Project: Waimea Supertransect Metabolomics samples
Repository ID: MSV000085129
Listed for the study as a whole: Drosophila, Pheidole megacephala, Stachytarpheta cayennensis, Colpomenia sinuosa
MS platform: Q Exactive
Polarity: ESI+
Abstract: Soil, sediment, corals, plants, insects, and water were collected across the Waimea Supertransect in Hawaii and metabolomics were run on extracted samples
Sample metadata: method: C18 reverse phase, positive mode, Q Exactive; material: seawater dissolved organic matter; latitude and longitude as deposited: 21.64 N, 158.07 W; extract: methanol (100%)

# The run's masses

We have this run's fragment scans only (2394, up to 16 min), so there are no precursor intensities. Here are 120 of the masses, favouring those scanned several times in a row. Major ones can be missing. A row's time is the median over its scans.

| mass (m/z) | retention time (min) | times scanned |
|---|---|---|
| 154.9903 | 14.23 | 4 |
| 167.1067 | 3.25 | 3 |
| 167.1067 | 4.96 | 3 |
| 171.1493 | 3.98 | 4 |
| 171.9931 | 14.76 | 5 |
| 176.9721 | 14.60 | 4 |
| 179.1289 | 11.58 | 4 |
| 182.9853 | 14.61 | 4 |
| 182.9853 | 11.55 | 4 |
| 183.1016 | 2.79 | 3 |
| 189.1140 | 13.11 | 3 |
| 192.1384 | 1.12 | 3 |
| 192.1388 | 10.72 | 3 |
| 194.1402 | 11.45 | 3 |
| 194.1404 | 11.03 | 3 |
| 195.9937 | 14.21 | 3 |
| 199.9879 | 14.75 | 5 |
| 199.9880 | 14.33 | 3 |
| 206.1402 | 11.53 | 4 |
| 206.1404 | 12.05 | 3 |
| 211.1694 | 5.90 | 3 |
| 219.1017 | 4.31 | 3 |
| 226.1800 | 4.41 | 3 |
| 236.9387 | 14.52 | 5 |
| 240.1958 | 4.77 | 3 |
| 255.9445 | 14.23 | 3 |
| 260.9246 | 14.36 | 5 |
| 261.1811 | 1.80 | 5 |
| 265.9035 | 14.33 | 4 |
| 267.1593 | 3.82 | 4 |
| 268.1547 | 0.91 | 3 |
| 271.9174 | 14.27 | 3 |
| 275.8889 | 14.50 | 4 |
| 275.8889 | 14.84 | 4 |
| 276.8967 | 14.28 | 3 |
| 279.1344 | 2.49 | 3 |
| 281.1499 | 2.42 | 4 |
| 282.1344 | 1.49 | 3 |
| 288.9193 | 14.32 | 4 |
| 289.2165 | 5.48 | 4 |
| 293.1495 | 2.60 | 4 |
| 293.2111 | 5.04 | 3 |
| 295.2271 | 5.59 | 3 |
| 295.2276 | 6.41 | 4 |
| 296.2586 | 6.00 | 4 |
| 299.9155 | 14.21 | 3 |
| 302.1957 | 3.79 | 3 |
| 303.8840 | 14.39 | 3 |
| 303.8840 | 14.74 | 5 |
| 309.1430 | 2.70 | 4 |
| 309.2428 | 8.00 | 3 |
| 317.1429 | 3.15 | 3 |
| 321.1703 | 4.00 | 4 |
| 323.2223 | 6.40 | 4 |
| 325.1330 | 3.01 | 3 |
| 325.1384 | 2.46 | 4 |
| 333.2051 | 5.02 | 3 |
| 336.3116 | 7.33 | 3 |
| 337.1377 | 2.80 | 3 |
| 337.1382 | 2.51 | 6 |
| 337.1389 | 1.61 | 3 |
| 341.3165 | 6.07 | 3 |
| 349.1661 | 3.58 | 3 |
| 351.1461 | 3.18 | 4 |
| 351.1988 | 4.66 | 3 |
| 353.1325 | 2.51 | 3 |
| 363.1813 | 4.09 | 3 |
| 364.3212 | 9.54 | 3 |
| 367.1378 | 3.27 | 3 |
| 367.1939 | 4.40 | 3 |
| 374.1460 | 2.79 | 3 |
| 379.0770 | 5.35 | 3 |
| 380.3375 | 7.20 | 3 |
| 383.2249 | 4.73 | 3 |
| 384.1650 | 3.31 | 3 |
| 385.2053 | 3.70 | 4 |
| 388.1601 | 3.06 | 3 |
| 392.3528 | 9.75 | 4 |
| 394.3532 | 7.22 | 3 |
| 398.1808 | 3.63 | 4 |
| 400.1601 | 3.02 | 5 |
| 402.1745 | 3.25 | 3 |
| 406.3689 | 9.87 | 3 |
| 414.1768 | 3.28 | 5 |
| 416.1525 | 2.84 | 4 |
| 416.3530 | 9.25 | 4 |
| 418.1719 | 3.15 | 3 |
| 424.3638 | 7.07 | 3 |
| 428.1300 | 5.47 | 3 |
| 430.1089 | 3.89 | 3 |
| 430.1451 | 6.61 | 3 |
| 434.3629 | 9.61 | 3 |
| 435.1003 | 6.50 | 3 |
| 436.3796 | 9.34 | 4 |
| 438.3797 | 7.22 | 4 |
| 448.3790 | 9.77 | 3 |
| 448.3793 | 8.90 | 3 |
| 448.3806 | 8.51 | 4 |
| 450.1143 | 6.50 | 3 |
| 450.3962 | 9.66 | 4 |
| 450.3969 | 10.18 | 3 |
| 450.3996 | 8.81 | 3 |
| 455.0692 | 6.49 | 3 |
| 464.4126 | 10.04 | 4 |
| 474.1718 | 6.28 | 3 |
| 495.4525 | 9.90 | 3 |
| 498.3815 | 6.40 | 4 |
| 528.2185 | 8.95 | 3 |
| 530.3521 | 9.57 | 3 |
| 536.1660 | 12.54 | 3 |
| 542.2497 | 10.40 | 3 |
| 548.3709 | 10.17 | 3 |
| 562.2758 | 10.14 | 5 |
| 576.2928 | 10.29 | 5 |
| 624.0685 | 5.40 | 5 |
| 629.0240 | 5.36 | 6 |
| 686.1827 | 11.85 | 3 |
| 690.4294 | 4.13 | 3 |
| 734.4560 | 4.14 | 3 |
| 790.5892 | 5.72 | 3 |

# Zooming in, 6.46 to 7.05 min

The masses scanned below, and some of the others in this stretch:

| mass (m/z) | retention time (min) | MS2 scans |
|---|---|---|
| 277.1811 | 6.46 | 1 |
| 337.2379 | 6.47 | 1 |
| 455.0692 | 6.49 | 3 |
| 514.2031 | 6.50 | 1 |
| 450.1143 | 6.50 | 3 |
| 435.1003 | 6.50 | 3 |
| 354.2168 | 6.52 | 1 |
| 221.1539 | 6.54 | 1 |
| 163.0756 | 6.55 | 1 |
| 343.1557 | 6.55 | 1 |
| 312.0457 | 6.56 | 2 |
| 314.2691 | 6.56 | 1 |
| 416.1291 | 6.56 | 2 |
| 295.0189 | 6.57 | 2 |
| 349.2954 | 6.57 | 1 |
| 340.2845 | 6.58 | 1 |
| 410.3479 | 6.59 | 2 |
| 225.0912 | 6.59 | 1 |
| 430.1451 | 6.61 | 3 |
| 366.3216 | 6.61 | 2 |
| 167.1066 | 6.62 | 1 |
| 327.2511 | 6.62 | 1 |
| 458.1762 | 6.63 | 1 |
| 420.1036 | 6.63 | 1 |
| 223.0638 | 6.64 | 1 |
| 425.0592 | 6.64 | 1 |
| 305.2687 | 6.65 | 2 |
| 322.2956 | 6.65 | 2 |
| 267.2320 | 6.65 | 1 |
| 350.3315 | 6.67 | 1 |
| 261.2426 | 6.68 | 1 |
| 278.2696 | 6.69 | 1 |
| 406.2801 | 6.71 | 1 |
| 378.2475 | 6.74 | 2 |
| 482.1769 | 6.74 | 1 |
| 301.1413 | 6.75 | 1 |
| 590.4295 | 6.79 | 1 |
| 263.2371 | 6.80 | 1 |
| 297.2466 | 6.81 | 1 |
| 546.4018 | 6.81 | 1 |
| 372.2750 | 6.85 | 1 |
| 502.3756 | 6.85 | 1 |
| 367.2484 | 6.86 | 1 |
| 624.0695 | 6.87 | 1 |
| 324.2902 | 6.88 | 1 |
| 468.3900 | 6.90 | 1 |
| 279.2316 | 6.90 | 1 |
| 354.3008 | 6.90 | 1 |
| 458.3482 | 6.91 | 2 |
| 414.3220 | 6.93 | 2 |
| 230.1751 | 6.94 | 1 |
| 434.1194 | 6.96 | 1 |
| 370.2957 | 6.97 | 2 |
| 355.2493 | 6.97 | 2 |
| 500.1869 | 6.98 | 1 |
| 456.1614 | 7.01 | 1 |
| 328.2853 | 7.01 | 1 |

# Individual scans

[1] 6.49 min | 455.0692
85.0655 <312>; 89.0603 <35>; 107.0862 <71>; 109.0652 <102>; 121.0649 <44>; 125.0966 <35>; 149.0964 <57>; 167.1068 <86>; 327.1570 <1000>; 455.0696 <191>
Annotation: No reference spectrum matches. No formula scored well. Low-mass fragments fit 109.0652 C7H9O+, 107.0862 C8H11+, 85.0655 C5H9O+.

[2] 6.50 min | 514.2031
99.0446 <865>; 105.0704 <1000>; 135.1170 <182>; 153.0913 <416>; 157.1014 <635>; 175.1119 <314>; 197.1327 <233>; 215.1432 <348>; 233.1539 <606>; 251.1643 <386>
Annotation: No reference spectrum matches. Ranked ion formulas (unconfirmed): C34H28NO4+ 0.17; C22H32N3O11+ 0.15. Low-mass fragments fit 157.1014 C12H13+, 135.1170 C10H15+, 105.0704 C8H9+, 99.0446 C5H7O2+.

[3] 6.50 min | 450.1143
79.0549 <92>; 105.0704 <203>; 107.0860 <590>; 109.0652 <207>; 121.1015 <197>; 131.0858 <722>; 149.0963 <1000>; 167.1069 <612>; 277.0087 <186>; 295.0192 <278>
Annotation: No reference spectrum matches. Ranked ion formulas (unconfirmed): C15H26NNaO11P+ 0.22. Low-mass fragments fit 131.0858 C10H11+, 121.1015 C9H13+, 109.0652 C7H9O+, 107.0860 C8H11+, 105.0704 C8H9+, 79.0549 C6H7+.

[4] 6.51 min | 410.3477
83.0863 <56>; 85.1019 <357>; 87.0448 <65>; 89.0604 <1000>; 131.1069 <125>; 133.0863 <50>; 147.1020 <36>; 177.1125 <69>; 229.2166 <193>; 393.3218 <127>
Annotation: Tentatively 2-[2-[2-[2-(2-undecoxyethoxy)ethoxy]ethoxy]ethoxy]ethanol, CCCCCCCCCCCOCCOCCOCCOCCOCCO or a related isomer (C21H44O6, [M+NH4]+). Confidence 0.51. Class: Organooxygen compounds.
Peak assignments:
393.3218 C21H45O6+ (NH3 lost)
131.1069 C7H15O2+
87.0448 C4H7O2+
85.1019 C6H13+
83.0863 C6H11+

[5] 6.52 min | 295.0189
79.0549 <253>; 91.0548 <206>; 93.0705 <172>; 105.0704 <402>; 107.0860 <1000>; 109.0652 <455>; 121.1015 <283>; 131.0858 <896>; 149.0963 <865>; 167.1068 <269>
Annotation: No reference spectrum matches. No formula scored well. Low-mass fragments fit 93.0705 C7H9+, 91.0548 C7H7+, 79.0549 C6H7+. Often a marker: 91.0548 (benzyl or tropylium); isomers are possible.

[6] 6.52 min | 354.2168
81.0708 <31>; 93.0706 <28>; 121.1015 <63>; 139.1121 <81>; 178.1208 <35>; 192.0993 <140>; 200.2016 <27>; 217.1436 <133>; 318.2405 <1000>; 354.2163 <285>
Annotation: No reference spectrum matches. No formula scored well. Mass differences fit HCl to 318.2405. Low-mass fragments fit 139.1121 C9H15O+, 121.1015 C9H13+.

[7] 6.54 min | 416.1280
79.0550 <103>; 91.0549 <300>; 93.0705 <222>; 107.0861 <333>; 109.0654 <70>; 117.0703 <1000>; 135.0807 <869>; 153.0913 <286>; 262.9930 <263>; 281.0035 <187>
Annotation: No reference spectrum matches. Ranked ion formulas (unconfirmed): C14H23N3NaO10+ 0.35. Low-mass fragments fit 117.0703 C9H9+, 109.0654 C7H9O+, 107.0861 C8H11+, 93.0705 C7H9+, 91.0549 C7H7+, 79.0550 C6H7+. Often a marker: 91.0549 (benzyl or tropylium); isomers are possible.

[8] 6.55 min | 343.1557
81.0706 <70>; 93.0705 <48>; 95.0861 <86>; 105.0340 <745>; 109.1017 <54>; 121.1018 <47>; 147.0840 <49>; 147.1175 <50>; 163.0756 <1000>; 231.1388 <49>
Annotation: [M+H]+ of C20H22O5; best candidate, uncertain: Di(propylene glycol) dibenzoate, CC(COCC(C)OC(=O)c1ccccc1)OC(=O)c1ccccc1. Confidence 0.56. Class: Benzene and substituted derivatives.
Peak assignments:
231.1388 C15H19O2+
163.0756 C10H11O2+
147.1175 C11H15+
121.1018 C9H13+
109.1017 C8H13+
105.0340 C7H5O+
95.0861 C7H11+
93.0705 C7H9+
81.0706 C6H9+
Candidates for C20H22O5 [M+H]+, with the chance of each:
Di(propylene glycol) dibenzoate, CC(COCC(C)OC(=O)c1ccccc1)OC(=O)c1ccccc1 (56%)
2-(2-benzoyloxypropoxy)propyl benzoate, CC(COC(=O)c1ccccc1)OCC(C)OC(=O)c1ccccc1 (11%)
3-(3-benzoyloxypropoxy)propyl benzoate, O=C(OCCCOCCCOC(=O)c1ccccc1)c1ccccc1 (10%)
2-(1-benzoyloxypropan-2-yloxy)propyl benzoate, CC(COC(=O)c1ccccc1)OC(C)COC(=O)c1ccccc1 (9%)
something else (14%)

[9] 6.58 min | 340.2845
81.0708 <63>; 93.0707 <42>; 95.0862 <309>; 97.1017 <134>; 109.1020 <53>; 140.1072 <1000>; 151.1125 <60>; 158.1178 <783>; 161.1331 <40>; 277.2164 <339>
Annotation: Ion C20H38NO3+, likely [M+H]+ of C20H37NO3; structure open. Confidence 0.78.
Peak assignments:
277.2164 C18H29O2+
161.1331 C12H17+
158.1178 C8H16NO2+
151.1125 C10H15O+
140.1072 C8H14NO+
109.1020 C8H13+
97.1017 C7H13+
95.0862 C7H11+
93.0707 C7H9+
81.0708 C6H9+

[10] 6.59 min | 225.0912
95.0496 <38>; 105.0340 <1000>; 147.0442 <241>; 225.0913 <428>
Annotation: [M+H]+ of C15H12O2, probably Dibenzoylmethane, O=C(CC(=O)c1ccccc1)c1ccccc1. Confidence 0.77.
Peak assignments:
225.0913 C15H13O2+ (precursor)
147.0442 C9H7O2+ (piece *C(=O)CC(=O)c1ccccc1)
105.0340 C7H5O+ benzoyl
Candidates for C15H12O2 [M+H]+, with the chance of each:
Dibenzoylmethane, O=C(CC(=O)c1ccccc1)c1ccccc1 (77%)
something else (23%)

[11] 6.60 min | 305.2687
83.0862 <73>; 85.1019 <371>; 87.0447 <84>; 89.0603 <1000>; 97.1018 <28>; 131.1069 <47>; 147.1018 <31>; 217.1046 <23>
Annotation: Ion C17H37O4+, likely [M+H]+ of C17H36O4; structure open. Confidence 0.99. Class: Organooxygen compounds.
Peak assignments:
131.1069 C7H15O2+
87.0447 C4H7O2+
85.1019 C6H13+
83.0862 C6H11+
Candidates for C17H36O4 [M+H]+, with the chance of each:
CCCCCCCCCCOCCOCCOCC(C)O (in silico) (17%)
CCCCCCCCCCOCCOCCOCCCO (in silico) (3%)
something else (80%)

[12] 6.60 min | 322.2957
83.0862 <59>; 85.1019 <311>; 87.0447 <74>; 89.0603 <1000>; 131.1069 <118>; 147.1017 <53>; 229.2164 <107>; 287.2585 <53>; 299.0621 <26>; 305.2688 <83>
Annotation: Comes out with scan 11, and together they fit one molecule, C17H36O4, as [M+H]+ there and [M+NH4]+ here. The ion is then C17H40NO4+.
Peak assignments:
305.2688 C17H37O4+ (NH3 lost)
287.2585 C17H35O3+ (H2O + NH3 lost)
229.2164 C14H29O2+
147.1017 C7H15O3+
131.1069 C7H15O2+
87.0447 C4H7O2+
85.1019 C6H13+
83.0862 C6H11+
Candidates for C17H36O4 [M+NH4]+, with the chance of each:
CCCCCCCCCCOCCOCCOCC(C)O (in silico) (16%)
something else (84%)

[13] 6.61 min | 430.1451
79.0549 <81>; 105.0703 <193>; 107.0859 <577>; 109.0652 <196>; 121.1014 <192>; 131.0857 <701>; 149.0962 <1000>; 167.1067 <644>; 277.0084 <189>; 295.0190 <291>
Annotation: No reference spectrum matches. Ranked ion formulas (unconfirmed): C17H24N3O10+ 0.14. Low-mass fragments fit 131.0857 C10H11+, 121.1014 C9H13+, 109.0652 C7H9O+, 107.0859 C8H11+, 105.0703 C8H9+, 79.0549 C6H7+.

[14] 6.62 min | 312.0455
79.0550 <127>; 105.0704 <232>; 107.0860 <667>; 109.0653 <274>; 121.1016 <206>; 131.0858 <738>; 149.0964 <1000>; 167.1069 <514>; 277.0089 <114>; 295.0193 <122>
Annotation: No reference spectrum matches. Ranked ion formulas (unconfirmed): C13H15NO4PS+ 0.77. The first would be C13H14NO4PS as [M+H]+. If C13H15NO4PS+: peaks explained: 295.0193 C13H12O4PS+, 277.0089 C13H10O3PS+, 149.0964 C10H13O+, 131.0858 C10H11+, 121.1016 C9H13+, 109.0653 C7H9O+, 107.0860 C8H11+, 105.0704 C8H9+, 79.0550 C6H7+. Mass differences fit NH3 to 295.0193, H2O + NH3 to 277.0089.

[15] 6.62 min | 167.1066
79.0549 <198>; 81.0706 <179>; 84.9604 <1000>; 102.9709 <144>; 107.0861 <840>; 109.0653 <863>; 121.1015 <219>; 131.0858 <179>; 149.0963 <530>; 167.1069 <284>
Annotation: Ion formula C10H15O2+; adduct and structure open. Confidence 1.00.
Peak assignments:
167.1069 C10H15O2+ (precursor)
149.0963 C10H13O+ (H2O lost)
131.0858 C10H11+ (2 H2O lost)
121.1015 C9H13+ (CH2O2 lost)
109.0653 C7H9O+ (C3H6O lost)
107.0861 C8H11+ (C2H4O2 lost)
81.0706 C6H9+ (C4H6O2 lost)
79.0549 C6H7+ (C4H8O2 lost)

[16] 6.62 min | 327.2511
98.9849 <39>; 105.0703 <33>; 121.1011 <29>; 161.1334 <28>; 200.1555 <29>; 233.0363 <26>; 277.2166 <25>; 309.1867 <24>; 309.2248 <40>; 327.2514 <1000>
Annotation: Elutes with scan 11, and together they fit one molecule, C17H36O4, as [M+H]+ there and [M+Na]+ here. That would make the ion C17H36NaO4+.

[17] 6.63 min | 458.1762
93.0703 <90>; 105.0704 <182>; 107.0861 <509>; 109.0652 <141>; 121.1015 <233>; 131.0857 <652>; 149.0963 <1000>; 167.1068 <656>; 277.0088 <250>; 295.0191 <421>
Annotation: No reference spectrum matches. No formula scored well. Low-mass fragments fit 131.0857 C10H11+, 121.1015 C9H13+, 109.0652 C7H9O+, 107.0861 C8H11+, 105.0704 C8H9+, 93.0703 C7H9+.

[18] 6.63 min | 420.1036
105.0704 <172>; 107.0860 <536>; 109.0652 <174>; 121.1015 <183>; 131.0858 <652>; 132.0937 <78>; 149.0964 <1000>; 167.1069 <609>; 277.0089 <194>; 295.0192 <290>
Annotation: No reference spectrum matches. Ranked ion formulas (unconfirmed): C14H24NNaO10P+ 0.29; C21H23ClNO4S+ 0.11. Low-mass fragments fit 131.0858 C10H11+, 121.1015 C9H13+, 109.0652 C7H9O+, 107.0860 C8H11+, 105.0704 C8H9+.

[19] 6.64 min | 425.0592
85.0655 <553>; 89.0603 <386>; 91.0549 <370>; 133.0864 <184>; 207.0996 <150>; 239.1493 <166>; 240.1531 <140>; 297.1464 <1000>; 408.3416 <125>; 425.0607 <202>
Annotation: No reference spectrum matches. No formula scored well. Low-mass fragments fit 133.0864 C6H13O3+, 91.0549 C7H7+, 89.0603 C4H9O2+, 85.0655 C5H9O+. Often a marker: 133.0864 (polyethylene glycol unit), 91.0549 (benzyl or tropylium), 89.0603 (polyethylene glycol unit); isomers are possible.

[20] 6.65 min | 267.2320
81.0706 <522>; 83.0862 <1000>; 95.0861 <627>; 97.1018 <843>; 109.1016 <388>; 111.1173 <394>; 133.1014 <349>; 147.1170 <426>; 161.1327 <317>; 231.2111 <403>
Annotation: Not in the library, but it fragments like FA 18:2 offset by -14.0157 = -CH2. Ion C17H31O2+, neutral C17H30O2. Probably one CH2 fewer (demethylated form or lower homolog); the site is not known. The scaffold is a hypothesis.
Peak assignments:
231.2111 C17H27+ (2 H2O lost)
133.1014 C10H13+
111.1173 C8H15+
109.1016 C8H13+
97.1018 C7H13+
95.0861 C7H11+
83.0862 C6H11+
81.0706 C6H9+

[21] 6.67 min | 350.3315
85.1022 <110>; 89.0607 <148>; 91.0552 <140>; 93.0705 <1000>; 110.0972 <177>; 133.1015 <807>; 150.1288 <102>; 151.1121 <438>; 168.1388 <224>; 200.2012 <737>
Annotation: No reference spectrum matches. No formula scored well. Low-mass fragments fit 150.1288 C10H16N+, 133.1015 C10H13+, 110.0972 C7H12N+, 93.0705 C7H9+, 91.0552 C7H7+, 89.0607 C4H9O2+, 85.1022 C6H13+.

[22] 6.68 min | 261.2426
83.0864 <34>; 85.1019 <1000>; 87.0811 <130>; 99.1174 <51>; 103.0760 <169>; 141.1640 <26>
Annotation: Ion C15H33O3+, likely [M+H]+ of C15H32O3; structure open. Confidence 0.89.
Peak assignments:
103.0760 C5H11O2+
99.1174 C7H15+
87.0811 C5H11O+
85.1019 C6H13+
Candidates for C15H32O3 [M+H]+, with the chance of each:
CCCCCCCCCCOCCOCC(C)O (in silico) (12%)
something else (88%)

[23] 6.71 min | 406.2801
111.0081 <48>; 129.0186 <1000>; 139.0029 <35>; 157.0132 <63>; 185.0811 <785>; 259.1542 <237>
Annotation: Ion C20H40NO7+, likely [M+NH4]+ of C20H36O7; structure open. Confidence 0.99. Class: Carboxylic acids and derivatives.
Peak assignments:
259.1542 C13H23O5+
185.0811 C9H13O4+
157.0132 C6H5O5+
129.0186 C5H5O4+
111.0081 C5H3O3+
Candidates for C20H36O7 [M+NH4]+, with the chance of each:
CCCCCCOC(=O)C(O)(CC(=O)OCCCC)CC(=O)OCCCC (28%)
CCCCCCOC(=O)CC(O)(CC(=O)OCCCC)C(=O)OCCCC (in silico) (15%)
tributyl 2-ethoxypropane-1,2,3-tricarboxylate, CCCCOC(=O)CC(CC(=O)OCCCC)(OCC)C(=O)OCCCC (4%)
something else (53%)

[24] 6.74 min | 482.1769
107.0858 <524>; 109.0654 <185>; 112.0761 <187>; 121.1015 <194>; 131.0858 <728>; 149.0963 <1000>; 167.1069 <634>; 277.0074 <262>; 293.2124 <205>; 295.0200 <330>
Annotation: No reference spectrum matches. Ranked ion formulas (unconfirmed): C21H28N3O10+ 0.37. Low-mass fragments fit 131.0858 C10H11+, 121.1015 C9H13+, 112.0761 C6H10NO+, 109.0654 C7H9O+, 107.0858 C8H11+.

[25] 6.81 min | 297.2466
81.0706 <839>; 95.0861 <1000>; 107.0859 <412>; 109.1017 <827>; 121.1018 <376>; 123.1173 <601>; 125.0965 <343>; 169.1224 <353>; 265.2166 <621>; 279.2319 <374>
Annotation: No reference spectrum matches. No formula scored well. Low-mass fragments fit 95.0861 C7H11+, 81.0706 C6H9+.

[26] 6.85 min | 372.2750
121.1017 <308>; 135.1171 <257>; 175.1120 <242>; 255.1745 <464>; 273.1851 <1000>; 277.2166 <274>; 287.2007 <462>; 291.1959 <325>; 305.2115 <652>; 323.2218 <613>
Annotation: Ion C20H38NO5+, likely [M+NH4]+ of C20H34O5; structure open. Confidence 0.99.
Peak assignments:
323.2218 C19H31O4+
305.2115 C19H29O3+
291.1959 C18H27O3+
287.2007 C19H27O2+
277.2166 C18H29O2+
273.1851 C18H25O2+
255.1745 C18H23O+
175.1120 C12H15O+
135.1171 C10H15+
121.1017 C9H13+

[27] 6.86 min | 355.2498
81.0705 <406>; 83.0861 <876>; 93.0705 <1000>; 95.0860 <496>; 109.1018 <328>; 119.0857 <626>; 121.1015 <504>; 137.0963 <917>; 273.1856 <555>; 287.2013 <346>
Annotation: Ion C20H35O5+, likely [M+H]+ of C20H34O5; structure open. This scan alone may not settle the call. Confidence 0.78.
Peak assignments:
287.2013 C19H27O2+
273.1856 C18H25O2+
137.0963 C9H13O+
121.1015 C9H13+
119.0857 C9H11+
109.1018 C8H13+
95.0860 C7H11+
93.0705 C7H9+
83.0861 C6H11+
81.0705 C6H9+

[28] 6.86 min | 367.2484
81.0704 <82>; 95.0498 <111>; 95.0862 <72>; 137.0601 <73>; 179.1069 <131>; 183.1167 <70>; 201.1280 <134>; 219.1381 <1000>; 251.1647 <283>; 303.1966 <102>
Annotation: Ion C21H35O5+, likely [M+H]+ of C21H34O5; structure open. Confidence 0.93.
Peak assignments:
303.1966 C19H27O3+
251.1647 C15H23O3+
219.1381 C14H19O2+
201.1280 C14H17O+
183.1167 C14H15+
179.1069 C11H15O2+
137.0601 C8H9O2+
95.0862 C7H11+
95.0498 C6H7O+
81.0704 C6H9+

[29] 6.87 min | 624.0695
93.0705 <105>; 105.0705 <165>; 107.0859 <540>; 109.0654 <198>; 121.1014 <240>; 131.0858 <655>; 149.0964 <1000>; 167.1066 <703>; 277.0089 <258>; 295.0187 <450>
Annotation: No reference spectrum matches. No formula scored well. Low-mass fragments fit 131.0858 C10H11+, 121.1014 C9H13+, 109.0654 C7H9O+, 107.0859 C8H11+, 105.0705 C8H9+, 93.0705 C7H9+.

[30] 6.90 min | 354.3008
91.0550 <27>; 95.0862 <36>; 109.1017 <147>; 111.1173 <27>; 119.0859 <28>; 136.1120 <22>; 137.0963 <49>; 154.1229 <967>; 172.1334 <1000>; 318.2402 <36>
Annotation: Tentatively 2-[1-[(dodecanoylamino)methyl]cyclohexyl]acetic acid, CCCCCCCCCCCC(=O)NCC1(CC(=O)O)CCCCC1 or a related isomer (C21H39NO3, [M+H]+). Confidence 0.50.
Peak assignments:
172.1334 C9H18NO2+
154.1229 C9H16NO+
137.0963 C9H13O+
109.1017 C8H13+

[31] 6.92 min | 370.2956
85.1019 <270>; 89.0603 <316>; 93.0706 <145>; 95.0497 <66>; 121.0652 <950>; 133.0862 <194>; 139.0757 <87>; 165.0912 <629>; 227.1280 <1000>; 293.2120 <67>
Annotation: Ion C21H40NO4+, likely [M+NH4]+ of C21H36O4; structure open. Confidence 0.99. Class: Phenol ethers.
Peak assignments:
293.2120 C18H29O3+
227.1280 C12H19O4+
165.0912 C10H13O2+
139.0757 C8H11O2+
121.0652 C8H9O+
95.0497 C6H7O+
93.0706 C7H9+
85.1019 C6H13+
Candidates for C21H36O4 [M+NH4]+, with the chance of each:
CCCCCCC(C)(C)c1ccc(OCCOCCOCCO)cc1 (29%)
something else (71%)

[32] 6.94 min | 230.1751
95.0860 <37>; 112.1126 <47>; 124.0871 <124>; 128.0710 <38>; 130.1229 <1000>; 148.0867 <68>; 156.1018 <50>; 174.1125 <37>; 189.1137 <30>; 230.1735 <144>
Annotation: C12H23NO3, seen as [M+H]+. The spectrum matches Icaridin, CCC(C)OC(=O)N1CCCCC1CCO (MSI level 2). Compound class: Piperidines.
Peak assignments:
230.1735 C12H24NO3+ (precursor)
174.1125 C8H16NO3+ (piece *OC(=O)N1CCCCC1CCO)
156.1018 C8H14NO2+ (piece *C(=O)N1CCCCC1CCO)
130.1229 C7H16NO+ (piece *N1CCCCC1CCO)
128.0710 C6H10NO2+
112.1126 C7H14N+
95.0860 C7H11+

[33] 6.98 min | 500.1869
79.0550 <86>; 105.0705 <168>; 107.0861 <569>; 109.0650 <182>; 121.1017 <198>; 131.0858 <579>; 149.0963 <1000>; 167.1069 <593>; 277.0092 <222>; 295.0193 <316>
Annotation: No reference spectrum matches. No formula scored well. Low-mass fragments fit 131.0858 C10H11+, 121.1017 C9H13+, 109.0650 C7H9O+, 107.0861 C8H11+, 105.0705 C8H9+, 79.0550 C6H7+.

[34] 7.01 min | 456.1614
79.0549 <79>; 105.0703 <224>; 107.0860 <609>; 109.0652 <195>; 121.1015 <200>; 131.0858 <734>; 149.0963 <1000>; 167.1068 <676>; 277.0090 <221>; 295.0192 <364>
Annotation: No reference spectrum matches. No formula scored well. Low-mass fragments fit 131.0858 C10H11+, 121.1015 C9H13+, 109.0652 C7H9O+, 107.0860 C8H11+, 105.0703 C8H9+, 79.0549 C6H7+.

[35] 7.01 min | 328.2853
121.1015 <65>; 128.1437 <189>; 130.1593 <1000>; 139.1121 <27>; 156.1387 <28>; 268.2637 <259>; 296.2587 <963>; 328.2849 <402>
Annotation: Ion C19H38NO3+, likely [M+H]+ of C19H37NO3; structure open. Confidence 0.99. Class: Fatty Acyls.
Peak assignments:
328.2849 C19H38NO3+ (precursor)
296.2587 C18H34NO2+ (CH4O lost)
268.2637 C17H34NO+ (C2H4O2 lost)
130.1593 C8H20N+
128.1437 C8H18N+
121.1015 C9H13+
Candidates for C19H37NO3 [M+H]+, with the chance of each:
11-(octylamino)-11-oxoundecanoic acid, CCCCCCCCNC(=O)CCCCCCCCCC(=O)O (10%)
CCCCN(CCCC)C(=O)CCCCCCCCCC(=O)O (in silico) (3%)
something else (87%)

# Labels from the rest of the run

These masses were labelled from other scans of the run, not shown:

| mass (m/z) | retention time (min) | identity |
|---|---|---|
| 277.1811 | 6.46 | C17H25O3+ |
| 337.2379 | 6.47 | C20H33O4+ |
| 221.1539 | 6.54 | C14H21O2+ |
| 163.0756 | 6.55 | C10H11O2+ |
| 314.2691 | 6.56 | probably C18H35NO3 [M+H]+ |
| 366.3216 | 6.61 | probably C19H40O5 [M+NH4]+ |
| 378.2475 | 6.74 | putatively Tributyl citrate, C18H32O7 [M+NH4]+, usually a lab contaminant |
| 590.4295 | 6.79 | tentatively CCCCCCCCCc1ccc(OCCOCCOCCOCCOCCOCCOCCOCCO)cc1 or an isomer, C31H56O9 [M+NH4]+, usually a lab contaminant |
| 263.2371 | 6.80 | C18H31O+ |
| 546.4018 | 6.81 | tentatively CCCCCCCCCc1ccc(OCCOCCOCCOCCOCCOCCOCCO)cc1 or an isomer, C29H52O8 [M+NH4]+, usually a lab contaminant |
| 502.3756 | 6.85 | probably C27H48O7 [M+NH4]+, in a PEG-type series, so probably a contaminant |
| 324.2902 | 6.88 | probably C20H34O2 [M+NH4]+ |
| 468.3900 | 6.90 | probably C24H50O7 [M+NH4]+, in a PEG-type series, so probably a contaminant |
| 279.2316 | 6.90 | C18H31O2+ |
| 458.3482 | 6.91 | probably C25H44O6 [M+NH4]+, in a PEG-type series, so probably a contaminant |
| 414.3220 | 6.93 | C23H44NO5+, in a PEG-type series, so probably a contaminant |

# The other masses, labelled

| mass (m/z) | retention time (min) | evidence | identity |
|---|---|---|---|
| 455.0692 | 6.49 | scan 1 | not assigned |
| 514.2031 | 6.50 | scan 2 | not assigned |
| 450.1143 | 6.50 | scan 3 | not assigned |
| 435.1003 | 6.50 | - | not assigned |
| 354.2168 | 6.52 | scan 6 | not assigned |
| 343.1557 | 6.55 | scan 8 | tentatively Di(propylene glycol) dibenzoate, C20H22O5 [M+H]+, usually a lab contaminant |
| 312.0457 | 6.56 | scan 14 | not assigned |
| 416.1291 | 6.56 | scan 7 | not assigned |
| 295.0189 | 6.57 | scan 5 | not assigned |
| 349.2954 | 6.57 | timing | probably [M+H]+ of the molecule that gives 366.3216 (C19H40O5) |
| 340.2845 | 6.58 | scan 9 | probably C20H37NO3 [M+H]+ |
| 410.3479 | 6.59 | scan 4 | tentatively 2-[2-[2-[2-(2-undecoxyethoxy)ethoxy]ethoxy]ethoxy]ethanol or an isomer, C21H44O6 [M+NH4]+, usually a lab contaminant |
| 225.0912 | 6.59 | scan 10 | likely Dibenzoylmethane, C15H12O2 [M+H]+ |
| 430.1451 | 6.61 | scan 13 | not assigned |
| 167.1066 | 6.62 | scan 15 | C10H15O2+ |
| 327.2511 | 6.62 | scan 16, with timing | probably [M+Na]+ of the molecule that gives 305.2687 (C17H36O4) |
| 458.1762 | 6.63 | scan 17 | not assigned |
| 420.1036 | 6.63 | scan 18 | not assigned |
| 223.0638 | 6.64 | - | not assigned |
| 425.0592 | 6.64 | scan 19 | not assigned |
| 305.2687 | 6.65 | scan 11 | probably C17H36O4 [M+H]+ |
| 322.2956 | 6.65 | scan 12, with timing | probably [M+NH4]+ of the molecule that gives 305.2687 (C17H36O4) |
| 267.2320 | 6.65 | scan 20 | C17H31O2+ |
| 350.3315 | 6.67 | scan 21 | not assigned |
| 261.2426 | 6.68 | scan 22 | probably C15H32O3 [M+H]+ |
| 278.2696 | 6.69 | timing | probably [M+NH4]+ of the molecule that gives 261.2426 (C15H32O3) |
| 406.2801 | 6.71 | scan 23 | probably C20H36O7 [M+NH4]+ |
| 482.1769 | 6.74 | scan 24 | not assigned |
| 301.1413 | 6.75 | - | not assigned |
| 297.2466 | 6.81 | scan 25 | not assigned |
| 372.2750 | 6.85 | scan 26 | probably C20H34O5 [M+NH4]+ |
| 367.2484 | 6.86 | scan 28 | probably C21H34O5 [M+H]+ |
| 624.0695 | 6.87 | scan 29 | not assigned |
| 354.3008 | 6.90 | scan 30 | tentatively 2-[1-[(dodecanoylamino)methyl]cyclohexyl]acetic acid or an isomer, C21H39NO3 [M+H]+ |
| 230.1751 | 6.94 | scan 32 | putatively Icaridin, C12H23NO3 [M+H]+ |
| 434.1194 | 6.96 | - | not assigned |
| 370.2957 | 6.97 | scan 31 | probably C21H36O4 [M+NH4]+, in a PEG-type series, so probably a contaminant |
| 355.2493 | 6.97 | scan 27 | probably C20H34O5 [M+H]+ |
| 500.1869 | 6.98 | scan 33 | not assigned |
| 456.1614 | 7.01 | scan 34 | not assigned |
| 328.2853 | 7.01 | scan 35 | probably C19H37NO3 [M+H]+ |

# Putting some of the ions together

- At 6.61 min, 2 masses probably come from one molecule, C19H40O5: 366.3216 [M+NH4]+ and 349.2954 [M+H]+.
- At 6.65 min, 3 masses probably come from one molecule, C17H36O4: 305.2687 [M+H]+, 327.2511 [M+Na]+ and 322.2956 [M+NH4]+.
- At 6.68 min, 2 masses probably come from one molecule, C15H32O3: 261.2426 [M+H]+ and 278.2696 [M+NH4]+.